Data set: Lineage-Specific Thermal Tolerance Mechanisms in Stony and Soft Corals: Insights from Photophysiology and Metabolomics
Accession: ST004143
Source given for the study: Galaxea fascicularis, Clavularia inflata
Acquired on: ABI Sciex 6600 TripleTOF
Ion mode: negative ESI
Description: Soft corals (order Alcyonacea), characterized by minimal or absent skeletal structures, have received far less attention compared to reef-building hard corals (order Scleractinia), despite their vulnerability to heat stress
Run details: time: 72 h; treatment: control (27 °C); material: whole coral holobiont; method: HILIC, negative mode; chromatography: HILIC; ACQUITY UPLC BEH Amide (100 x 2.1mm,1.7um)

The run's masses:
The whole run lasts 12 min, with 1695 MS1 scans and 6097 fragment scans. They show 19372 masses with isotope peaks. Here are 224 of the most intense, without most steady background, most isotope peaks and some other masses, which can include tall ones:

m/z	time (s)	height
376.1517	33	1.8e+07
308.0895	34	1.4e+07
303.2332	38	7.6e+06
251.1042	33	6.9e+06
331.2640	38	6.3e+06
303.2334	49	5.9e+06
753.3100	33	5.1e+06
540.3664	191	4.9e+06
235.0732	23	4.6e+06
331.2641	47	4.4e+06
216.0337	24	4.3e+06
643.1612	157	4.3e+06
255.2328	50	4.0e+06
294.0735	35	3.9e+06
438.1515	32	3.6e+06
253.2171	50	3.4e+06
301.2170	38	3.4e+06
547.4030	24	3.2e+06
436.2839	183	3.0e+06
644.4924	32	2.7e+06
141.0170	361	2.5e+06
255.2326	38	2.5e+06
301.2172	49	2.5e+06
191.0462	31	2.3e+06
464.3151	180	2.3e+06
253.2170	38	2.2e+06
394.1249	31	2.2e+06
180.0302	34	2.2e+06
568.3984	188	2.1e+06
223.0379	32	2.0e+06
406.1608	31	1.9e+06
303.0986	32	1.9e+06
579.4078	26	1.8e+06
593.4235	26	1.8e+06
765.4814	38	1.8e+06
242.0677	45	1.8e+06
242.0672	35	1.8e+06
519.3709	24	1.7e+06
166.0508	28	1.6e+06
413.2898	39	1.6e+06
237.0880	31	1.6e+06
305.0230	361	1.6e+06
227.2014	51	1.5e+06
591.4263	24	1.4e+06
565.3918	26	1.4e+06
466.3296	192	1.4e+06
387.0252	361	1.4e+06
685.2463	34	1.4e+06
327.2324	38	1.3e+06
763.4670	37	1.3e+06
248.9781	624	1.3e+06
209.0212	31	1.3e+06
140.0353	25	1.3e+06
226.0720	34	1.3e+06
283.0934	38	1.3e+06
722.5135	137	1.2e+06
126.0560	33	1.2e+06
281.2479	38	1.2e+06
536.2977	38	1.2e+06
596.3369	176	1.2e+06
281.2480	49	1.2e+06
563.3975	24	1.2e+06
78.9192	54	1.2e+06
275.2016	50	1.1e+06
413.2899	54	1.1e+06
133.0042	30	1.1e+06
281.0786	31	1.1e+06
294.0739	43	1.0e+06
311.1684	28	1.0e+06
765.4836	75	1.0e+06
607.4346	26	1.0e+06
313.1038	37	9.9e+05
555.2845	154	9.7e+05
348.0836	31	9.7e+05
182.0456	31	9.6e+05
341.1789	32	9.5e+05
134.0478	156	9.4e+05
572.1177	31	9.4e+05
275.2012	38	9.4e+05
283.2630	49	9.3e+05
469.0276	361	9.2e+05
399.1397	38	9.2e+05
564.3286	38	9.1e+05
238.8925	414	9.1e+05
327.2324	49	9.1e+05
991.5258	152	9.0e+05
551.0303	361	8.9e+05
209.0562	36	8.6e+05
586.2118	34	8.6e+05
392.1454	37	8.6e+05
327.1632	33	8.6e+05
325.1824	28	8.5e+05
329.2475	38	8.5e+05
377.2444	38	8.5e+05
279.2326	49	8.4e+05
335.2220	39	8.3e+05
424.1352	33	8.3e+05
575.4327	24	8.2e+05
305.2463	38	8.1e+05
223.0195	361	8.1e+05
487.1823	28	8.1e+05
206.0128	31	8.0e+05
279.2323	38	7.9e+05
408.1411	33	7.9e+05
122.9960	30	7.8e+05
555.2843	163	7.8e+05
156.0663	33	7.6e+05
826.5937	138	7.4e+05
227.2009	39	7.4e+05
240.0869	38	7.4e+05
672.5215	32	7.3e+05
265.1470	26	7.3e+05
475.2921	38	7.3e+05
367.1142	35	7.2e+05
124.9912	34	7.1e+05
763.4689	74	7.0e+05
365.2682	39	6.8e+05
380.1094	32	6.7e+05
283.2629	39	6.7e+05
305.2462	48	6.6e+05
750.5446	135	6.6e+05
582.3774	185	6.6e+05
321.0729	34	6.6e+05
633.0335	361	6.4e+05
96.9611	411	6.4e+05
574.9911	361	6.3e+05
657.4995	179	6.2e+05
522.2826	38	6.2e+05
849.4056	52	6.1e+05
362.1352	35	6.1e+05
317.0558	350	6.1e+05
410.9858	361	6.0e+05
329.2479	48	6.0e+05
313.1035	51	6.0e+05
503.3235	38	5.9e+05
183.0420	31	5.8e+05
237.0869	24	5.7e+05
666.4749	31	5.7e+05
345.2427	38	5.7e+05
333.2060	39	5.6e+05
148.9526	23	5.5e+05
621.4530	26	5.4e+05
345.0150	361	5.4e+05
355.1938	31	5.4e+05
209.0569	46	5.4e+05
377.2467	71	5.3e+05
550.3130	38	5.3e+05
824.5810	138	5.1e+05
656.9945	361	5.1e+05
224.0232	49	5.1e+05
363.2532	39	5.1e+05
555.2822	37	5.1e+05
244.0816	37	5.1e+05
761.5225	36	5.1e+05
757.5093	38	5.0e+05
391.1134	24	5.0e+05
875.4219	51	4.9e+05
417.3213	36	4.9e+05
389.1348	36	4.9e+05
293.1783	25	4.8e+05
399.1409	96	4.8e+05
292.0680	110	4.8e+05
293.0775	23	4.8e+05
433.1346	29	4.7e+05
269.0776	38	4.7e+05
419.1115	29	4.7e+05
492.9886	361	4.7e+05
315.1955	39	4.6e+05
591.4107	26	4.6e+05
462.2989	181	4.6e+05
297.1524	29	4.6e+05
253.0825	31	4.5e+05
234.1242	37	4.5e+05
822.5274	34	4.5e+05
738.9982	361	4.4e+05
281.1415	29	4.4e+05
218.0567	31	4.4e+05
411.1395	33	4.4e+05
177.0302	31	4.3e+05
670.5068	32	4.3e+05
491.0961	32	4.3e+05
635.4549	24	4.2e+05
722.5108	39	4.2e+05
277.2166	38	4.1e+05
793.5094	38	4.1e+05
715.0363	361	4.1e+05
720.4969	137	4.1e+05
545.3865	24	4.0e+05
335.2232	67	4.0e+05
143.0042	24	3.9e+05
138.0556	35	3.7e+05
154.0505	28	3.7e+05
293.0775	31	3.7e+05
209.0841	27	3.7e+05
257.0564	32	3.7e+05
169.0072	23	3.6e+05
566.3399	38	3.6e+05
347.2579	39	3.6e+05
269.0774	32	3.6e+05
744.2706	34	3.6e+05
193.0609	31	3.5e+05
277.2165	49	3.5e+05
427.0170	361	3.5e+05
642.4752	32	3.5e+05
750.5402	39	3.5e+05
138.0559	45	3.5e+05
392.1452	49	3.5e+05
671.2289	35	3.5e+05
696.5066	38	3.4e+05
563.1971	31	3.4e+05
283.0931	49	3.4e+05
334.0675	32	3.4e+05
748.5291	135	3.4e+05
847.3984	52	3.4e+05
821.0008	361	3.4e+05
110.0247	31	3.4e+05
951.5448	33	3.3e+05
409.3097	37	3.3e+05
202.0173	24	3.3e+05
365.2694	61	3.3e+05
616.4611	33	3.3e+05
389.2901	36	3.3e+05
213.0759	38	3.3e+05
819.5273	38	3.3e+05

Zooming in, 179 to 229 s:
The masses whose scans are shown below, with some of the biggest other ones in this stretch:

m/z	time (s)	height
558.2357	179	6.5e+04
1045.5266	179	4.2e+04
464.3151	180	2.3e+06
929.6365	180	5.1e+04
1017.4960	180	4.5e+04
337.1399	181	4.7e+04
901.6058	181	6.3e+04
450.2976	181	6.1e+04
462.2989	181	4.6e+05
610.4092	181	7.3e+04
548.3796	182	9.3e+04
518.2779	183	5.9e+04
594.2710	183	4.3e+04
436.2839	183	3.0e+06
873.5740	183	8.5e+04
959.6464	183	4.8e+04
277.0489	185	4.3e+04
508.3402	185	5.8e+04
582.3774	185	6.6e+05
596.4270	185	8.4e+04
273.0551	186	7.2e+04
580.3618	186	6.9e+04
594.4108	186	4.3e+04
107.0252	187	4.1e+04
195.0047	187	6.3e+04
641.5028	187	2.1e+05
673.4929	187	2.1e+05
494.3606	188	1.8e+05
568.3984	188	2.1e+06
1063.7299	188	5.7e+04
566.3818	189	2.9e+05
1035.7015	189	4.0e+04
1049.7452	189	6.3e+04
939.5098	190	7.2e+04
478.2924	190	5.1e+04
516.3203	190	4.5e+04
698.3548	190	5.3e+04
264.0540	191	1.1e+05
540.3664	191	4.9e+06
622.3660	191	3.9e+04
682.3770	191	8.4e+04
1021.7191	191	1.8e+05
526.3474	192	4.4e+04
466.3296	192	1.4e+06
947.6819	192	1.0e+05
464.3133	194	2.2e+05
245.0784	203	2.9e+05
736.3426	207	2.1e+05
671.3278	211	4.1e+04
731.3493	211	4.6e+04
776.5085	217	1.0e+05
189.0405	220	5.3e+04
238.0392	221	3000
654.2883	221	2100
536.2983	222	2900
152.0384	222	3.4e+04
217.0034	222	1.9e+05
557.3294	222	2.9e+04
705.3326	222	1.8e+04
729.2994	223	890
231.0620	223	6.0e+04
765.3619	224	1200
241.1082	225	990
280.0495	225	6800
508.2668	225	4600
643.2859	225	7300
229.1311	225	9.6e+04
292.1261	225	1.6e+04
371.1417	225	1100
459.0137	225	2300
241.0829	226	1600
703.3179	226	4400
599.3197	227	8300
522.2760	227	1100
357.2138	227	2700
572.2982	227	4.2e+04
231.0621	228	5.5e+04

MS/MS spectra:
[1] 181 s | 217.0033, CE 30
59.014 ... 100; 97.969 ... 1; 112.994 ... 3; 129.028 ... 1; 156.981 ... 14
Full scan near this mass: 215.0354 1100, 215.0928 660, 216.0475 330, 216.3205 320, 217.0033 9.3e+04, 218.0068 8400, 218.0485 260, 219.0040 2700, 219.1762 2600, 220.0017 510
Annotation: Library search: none. Formula candidates: C5H5N4O4S-, score 0.61; C4H11O6P2-, score 0.39. If right, neutral C5H6N4O4S, [M-H]-. By mass alone: 59.014 C2H3O2-.

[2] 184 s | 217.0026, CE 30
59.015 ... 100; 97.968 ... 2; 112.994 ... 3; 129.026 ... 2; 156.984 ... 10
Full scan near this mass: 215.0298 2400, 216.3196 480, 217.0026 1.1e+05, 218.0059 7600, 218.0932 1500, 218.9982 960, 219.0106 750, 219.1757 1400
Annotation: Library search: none. Formula candidates: C5H5N4O4S-, score 0.64; C4H11O6P2-, score 0.35. If right, neutral C5H6N4O4S, [M-H]-. By mass alone: 59.015 C2H3O2-.

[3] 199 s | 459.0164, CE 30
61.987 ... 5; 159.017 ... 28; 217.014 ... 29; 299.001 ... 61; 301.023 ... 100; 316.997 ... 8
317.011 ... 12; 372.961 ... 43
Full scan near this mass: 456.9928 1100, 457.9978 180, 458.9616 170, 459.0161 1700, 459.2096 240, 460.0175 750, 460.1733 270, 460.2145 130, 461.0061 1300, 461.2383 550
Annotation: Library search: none. No confident formula.

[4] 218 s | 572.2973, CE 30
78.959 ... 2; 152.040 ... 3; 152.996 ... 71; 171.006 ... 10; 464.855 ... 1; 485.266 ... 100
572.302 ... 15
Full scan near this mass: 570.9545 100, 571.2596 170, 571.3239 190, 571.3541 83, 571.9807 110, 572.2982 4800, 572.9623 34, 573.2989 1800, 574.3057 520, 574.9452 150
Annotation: A weak lead: LPS 22:4, C28H48NO9P, [M-H]-. (p = 0.55).
Annotated peaks: 152.996 C3H6O5P- | 171.006 C3H8O6P- | 485.266 C25H42O7P- (C3H5NO2 lost) | 572.302 C28H47NO9P- (precursor)

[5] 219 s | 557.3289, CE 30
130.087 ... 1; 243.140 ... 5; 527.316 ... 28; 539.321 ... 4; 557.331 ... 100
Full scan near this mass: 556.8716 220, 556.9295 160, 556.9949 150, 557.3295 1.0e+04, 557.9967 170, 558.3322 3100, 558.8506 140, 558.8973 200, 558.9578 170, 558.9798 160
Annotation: C25H45N6O8-; most likely C25H46N6O8 as [M-H]-. No structure assigned. (p = 0.80).
Annotated peaks: 527.316 C24H43N6O7- (CH2O lost) | 539.321 C25H43N6O7- (H2O lost) | 557.331 C25H45N6O8- (precursor)

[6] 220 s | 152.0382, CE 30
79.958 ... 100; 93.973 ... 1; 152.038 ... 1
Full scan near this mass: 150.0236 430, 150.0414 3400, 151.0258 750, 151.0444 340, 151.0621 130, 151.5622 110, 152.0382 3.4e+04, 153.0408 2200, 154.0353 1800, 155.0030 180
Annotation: Ion formula probably C5H4N5O-. The selected precursor is its M+2 isotope peak.

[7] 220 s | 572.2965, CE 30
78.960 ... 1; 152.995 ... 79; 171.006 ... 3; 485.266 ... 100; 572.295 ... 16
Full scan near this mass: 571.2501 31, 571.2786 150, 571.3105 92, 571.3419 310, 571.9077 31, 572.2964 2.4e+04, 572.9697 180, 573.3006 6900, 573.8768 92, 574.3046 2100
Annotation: A weak lead: LPS 22:4, C28H48NO9P, [M-H]-. (p = 0.55).
Annotated peaks: 152.995 C3H6O5P- | 485.266 C25H42O7P- (C3H5NO2 lost) | 572.295 C28H47NO9P- (precursor)

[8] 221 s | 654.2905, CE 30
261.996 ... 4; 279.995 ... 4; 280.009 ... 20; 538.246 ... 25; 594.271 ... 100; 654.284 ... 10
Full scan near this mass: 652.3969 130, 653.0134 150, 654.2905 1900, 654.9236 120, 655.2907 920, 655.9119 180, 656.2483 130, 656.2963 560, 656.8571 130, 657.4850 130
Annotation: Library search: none. Formula candidates: C35H44NO11-, score 0.20. Neutral losses: C2H4O2 to 594.271.

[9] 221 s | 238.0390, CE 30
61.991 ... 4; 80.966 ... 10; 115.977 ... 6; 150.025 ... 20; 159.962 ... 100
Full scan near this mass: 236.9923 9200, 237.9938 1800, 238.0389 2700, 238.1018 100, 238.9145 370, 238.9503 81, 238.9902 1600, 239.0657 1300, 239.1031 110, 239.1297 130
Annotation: Reads as inorganic or metal-containing ion. (p = 0.80)

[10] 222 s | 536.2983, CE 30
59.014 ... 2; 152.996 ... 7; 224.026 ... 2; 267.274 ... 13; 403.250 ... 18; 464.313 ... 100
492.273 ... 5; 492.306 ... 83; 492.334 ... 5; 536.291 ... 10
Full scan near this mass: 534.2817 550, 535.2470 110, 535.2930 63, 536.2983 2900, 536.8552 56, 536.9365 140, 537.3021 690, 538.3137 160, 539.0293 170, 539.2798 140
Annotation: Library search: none. Formula candidates: C25H47NO9P-, score 0.75. If right, neutral C25H48NO9P, [M-H]-. Under C25H47NO9P-: fragments: 492.306 C24H47NO7P-, 492.273 C23H43NO8P-, 464.313 C23H47NO6P-, 152.996 C3H6O5P-. Neutral losses: CO2 to 492.306.

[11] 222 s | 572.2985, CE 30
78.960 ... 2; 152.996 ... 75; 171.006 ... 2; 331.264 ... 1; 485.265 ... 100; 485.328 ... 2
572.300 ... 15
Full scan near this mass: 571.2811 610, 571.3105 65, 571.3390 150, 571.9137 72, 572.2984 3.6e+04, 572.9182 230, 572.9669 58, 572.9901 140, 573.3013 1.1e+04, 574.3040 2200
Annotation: A weak lead: LPS 22:4, C28H48NO9P, [M-H]-. (p = 0.55).
Annotated peaks: 152.996 C3H6O5P- | 485.265 C25H42O7P- (C3H5NO2 lost) | 572.300 C28H47NO9P- (precursor)

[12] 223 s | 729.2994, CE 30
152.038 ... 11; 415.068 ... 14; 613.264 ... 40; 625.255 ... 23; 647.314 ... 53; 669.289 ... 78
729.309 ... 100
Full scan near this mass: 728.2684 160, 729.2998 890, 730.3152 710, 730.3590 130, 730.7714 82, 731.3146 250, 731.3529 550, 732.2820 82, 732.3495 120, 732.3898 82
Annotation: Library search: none. Formula candidates: C40H45N2O11-, score 0.21.

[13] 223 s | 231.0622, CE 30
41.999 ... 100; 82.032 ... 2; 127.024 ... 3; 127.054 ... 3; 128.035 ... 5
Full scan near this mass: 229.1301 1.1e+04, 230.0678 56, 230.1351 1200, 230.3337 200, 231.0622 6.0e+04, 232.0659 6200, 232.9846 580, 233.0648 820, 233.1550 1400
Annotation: C8H11N2O6-; most likely C8H12N2O6 as [M-H]-. No structure assigned. A better scan would help confirm this. (p = 0.73).
Annotated peaks: 41.999 CNO- | 128.035 C5H6NO3-

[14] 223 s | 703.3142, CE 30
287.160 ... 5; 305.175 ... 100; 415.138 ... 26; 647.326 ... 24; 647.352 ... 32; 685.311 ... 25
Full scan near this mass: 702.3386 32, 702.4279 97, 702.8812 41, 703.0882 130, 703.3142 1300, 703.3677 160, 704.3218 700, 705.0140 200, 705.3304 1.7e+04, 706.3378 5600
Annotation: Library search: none. Formula candidates: C41H46F3N2O3S-, score 0.20. Neutral losses: H2O to 685.311.

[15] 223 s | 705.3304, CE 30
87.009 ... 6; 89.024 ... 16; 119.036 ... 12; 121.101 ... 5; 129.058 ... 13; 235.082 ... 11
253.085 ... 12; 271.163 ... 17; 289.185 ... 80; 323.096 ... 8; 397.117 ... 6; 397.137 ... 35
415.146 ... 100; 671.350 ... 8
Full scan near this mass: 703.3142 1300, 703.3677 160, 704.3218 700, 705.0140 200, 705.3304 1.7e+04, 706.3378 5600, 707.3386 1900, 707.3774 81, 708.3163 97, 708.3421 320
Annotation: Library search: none. No confident formula. By mass alone: 89.024 C3H5O3-, 87.009 C3H3O3-.

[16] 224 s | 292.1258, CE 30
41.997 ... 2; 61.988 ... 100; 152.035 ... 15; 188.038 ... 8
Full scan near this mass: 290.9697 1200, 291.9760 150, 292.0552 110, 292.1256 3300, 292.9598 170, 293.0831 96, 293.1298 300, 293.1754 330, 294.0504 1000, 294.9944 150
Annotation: Ion formula probably C9H18N5O6-. (p = 0.60).
Annotated peaks: 152.035 C7H6NO3-

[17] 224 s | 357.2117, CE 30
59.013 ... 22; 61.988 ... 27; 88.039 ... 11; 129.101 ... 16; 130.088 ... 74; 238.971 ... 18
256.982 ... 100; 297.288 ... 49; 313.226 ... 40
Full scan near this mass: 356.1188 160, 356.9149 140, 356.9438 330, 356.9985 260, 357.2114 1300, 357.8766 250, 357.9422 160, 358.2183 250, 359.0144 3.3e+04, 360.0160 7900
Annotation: Ion formula probably C16H29N4O5-. May be an in-source fragment.

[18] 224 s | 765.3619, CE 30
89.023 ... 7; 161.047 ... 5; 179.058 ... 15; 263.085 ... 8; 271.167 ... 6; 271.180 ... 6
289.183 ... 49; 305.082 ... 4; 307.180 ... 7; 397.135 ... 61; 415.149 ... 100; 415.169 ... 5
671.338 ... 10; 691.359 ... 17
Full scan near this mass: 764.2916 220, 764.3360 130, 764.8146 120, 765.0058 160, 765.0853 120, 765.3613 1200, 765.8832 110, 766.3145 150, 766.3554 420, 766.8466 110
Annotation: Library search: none. No confident formula. Neutral losses: C2H2O3 to 691.359. By mass alone: 89.023 C3H5O3-.

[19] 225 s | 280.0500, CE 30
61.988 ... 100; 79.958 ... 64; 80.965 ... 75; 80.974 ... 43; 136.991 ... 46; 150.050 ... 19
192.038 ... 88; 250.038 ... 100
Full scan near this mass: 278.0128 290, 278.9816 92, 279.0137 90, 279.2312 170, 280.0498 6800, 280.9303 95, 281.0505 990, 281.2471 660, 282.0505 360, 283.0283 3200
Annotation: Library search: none. No confident formula. Neutral losses: CH2O to 250.038.

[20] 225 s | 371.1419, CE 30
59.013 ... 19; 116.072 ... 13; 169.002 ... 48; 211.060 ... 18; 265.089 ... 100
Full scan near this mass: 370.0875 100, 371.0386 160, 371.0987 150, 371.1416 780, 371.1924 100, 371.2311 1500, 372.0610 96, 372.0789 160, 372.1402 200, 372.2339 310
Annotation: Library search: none. No confident formula. By mass alone: 116.072 C5H10NO2-, 59.013 C2H3O2-. The spectrum may be mixed.

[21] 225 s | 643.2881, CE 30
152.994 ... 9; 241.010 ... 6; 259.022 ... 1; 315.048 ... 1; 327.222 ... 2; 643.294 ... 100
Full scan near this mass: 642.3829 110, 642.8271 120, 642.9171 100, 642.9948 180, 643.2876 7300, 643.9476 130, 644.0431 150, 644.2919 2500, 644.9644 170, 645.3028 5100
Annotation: Probably LPI 22:6, C31H49O12P, as [M-H]-. A better scan would help confirm this. (p = 0.86).
Annotated peaks: 152.994 C3H6O5P- | 241.010 C6H10O8P- | 643.294 C31H48O12P- (precursor)

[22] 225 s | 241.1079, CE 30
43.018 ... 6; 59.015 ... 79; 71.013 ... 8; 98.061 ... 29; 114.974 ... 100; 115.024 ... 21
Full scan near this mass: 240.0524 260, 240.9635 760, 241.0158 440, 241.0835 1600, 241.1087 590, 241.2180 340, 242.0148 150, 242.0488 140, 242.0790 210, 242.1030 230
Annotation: Ion formula probably C12H17O5-. A better scan would help confirm this. Some main peaks are unassigned, so the spectrum may be mixed. The spectrum may be mixed.

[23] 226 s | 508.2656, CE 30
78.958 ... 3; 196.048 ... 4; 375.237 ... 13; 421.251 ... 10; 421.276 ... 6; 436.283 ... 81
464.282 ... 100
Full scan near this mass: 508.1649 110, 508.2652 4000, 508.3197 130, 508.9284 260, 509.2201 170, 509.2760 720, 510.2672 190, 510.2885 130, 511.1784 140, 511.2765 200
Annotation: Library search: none. Formula candidates: C23H43NO9P-, score 0.58. If right, neutral C23H44NO9P, [M-H]-.

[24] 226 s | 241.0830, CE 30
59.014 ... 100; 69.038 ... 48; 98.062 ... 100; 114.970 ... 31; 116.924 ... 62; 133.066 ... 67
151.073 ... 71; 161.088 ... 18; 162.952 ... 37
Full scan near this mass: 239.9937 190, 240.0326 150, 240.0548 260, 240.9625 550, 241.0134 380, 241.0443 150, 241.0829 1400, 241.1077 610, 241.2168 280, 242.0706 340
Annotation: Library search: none. Formula candidates: C10H13N2O5-, score 0.50. If right, neutral C10H14N2O5, [M-H]-. Under C10H13N2O5-: assigned product ions: 133.066 C9H9O-, 98.062 C5H8NO-, 59.014 C2H3O2-. The spectrum may be mixed.

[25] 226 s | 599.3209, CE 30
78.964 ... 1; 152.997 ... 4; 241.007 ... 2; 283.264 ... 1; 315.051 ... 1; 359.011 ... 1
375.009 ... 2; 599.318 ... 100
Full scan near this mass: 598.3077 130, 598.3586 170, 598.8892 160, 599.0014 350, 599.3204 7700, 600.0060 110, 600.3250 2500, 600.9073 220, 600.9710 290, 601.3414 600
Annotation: Probably LPI 18:0, C27H53O12P, as [M-H]-. (p = 0.80).
Annotated peaks: 152.997 C3H6O5P- | 283.264 C18H35O2- | 599.318 C27H52O12P- (precursor)

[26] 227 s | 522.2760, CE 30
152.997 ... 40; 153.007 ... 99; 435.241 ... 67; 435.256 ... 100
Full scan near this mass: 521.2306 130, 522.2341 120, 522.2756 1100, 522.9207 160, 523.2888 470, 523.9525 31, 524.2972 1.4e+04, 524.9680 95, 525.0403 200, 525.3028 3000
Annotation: Ion formula probably C24H45NO9P-. A better scan would help confirm this.

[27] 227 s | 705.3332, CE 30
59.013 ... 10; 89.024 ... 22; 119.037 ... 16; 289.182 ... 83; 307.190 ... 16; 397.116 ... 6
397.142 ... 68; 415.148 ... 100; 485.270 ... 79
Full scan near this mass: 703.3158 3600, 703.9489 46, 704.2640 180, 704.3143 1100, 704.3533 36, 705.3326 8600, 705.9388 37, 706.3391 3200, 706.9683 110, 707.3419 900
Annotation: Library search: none. No confident formula. By mass alone: 89.024 C3H5O3-, 59.013 C2H3O2-.

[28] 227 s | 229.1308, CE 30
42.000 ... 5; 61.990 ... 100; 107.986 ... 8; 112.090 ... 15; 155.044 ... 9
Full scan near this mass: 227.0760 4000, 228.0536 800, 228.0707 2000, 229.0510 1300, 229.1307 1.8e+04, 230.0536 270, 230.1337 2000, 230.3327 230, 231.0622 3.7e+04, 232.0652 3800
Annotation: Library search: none. Formula candidates: C9H17N4O3-, score 0.61.

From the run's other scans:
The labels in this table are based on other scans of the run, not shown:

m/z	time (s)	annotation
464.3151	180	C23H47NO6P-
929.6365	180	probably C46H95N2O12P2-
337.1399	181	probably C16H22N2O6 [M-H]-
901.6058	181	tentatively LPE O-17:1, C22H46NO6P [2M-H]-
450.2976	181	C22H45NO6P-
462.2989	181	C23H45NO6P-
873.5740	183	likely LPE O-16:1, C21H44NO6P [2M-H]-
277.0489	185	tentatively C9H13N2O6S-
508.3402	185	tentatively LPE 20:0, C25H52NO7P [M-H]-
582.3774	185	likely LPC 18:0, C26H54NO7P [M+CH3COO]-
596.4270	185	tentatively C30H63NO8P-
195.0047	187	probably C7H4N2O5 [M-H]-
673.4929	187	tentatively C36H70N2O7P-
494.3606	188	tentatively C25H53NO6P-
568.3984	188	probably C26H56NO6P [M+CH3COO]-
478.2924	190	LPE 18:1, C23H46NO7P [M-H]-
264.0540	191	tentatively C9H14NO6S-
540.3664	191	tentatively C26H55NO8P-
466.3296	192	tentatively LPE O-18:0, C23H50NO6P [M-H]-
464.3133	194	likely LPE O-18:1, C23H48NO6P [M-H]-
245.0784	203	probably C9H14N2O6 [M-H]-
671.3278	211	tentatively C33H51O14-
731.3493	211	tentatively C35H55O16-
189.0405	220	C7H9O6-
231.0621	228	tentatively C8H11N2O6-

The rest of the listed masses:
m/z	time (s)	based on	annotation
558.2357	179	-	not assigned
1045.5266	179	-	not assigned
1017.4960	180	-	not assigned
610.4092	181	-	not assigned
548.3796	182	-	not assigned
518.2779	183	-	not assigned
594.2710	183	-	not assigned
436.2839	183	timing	probably [M-H]- of the molecule that gives 873.5740 (likely LPE O-16:1)
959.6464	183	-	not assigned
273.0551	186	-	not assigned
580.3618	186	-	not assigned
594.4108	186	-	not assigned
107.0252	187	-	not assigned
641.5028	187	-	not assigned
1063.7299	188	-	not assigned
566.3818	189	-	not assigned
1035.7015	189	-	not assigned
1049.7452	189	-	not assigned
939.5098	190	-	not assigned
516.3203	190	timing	probably [M+Cl]- of the molecule that gives 540.3664 (tentatively C24H52NO6P)
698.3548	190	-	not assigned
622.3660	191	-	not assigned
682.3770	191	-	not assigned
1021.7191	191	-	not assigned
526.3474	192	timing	probably [M+CH3COO]- of the molecule that gives 466.3296 (tentatively LPE O-18:0)
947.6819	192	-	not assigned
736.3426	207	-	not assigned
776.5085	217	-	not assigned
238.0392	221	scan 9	probably an inorganic or metal-containing ion
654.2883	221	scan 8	not assigned
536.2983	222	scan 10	not assigned
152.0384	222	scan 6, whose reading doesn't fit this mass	not assigned
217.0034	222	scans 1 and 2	not assigned
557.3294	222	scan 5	probably C25H46N6O8 [M-H]-
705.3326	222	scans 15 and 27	not assigned
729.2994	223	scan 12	not assigned
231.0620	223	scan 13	probably C8H12N2O6 [M-H]-
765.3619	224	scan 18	not assigned
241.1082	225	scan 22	tentatively C12H17O5- (the spectrum may be mixed)
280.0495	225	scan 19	not assigned
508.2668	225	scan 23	not assigned
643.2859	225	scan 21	likely LPI 22:6, C31H49O12P [M-H]-
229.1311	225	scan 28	not assigned
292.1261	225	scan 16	tentatively C9H18N5O6-
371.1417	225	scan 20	not assigned
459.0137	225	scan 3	not assigned
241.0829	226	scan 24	not assigned
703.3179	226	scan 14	not assigned
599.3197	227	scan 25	likely LPI 18:0, C27H53O12P [M-H]-
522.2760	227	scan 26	tentatively C24H45NO9P-
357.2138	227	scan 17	tentatively C16H29N4O5-
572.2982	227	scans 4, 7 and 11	tentatively LPS 22:4, C28H48NO9P [M-H]-

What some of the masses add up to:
- At 183 s, 2 masses probably come from one molecule, likely LPE O-16:1 (C21H44NO6P): 873.5740 [2M-H]- and 436.2839 [M-H]-.
- At 191 s, 2 masses probably come from one molecule, C24H52NO6P: 540.3664 [M+CH3COO]- and 516.3203 [M+Cl]-.
- At 192 s, 2 masses probably come from one molecule, tentatively LPE O-18:0 (C23H50NO6P): 466.3296 [M-H]- and 526.3474 [M+CH3COO]-.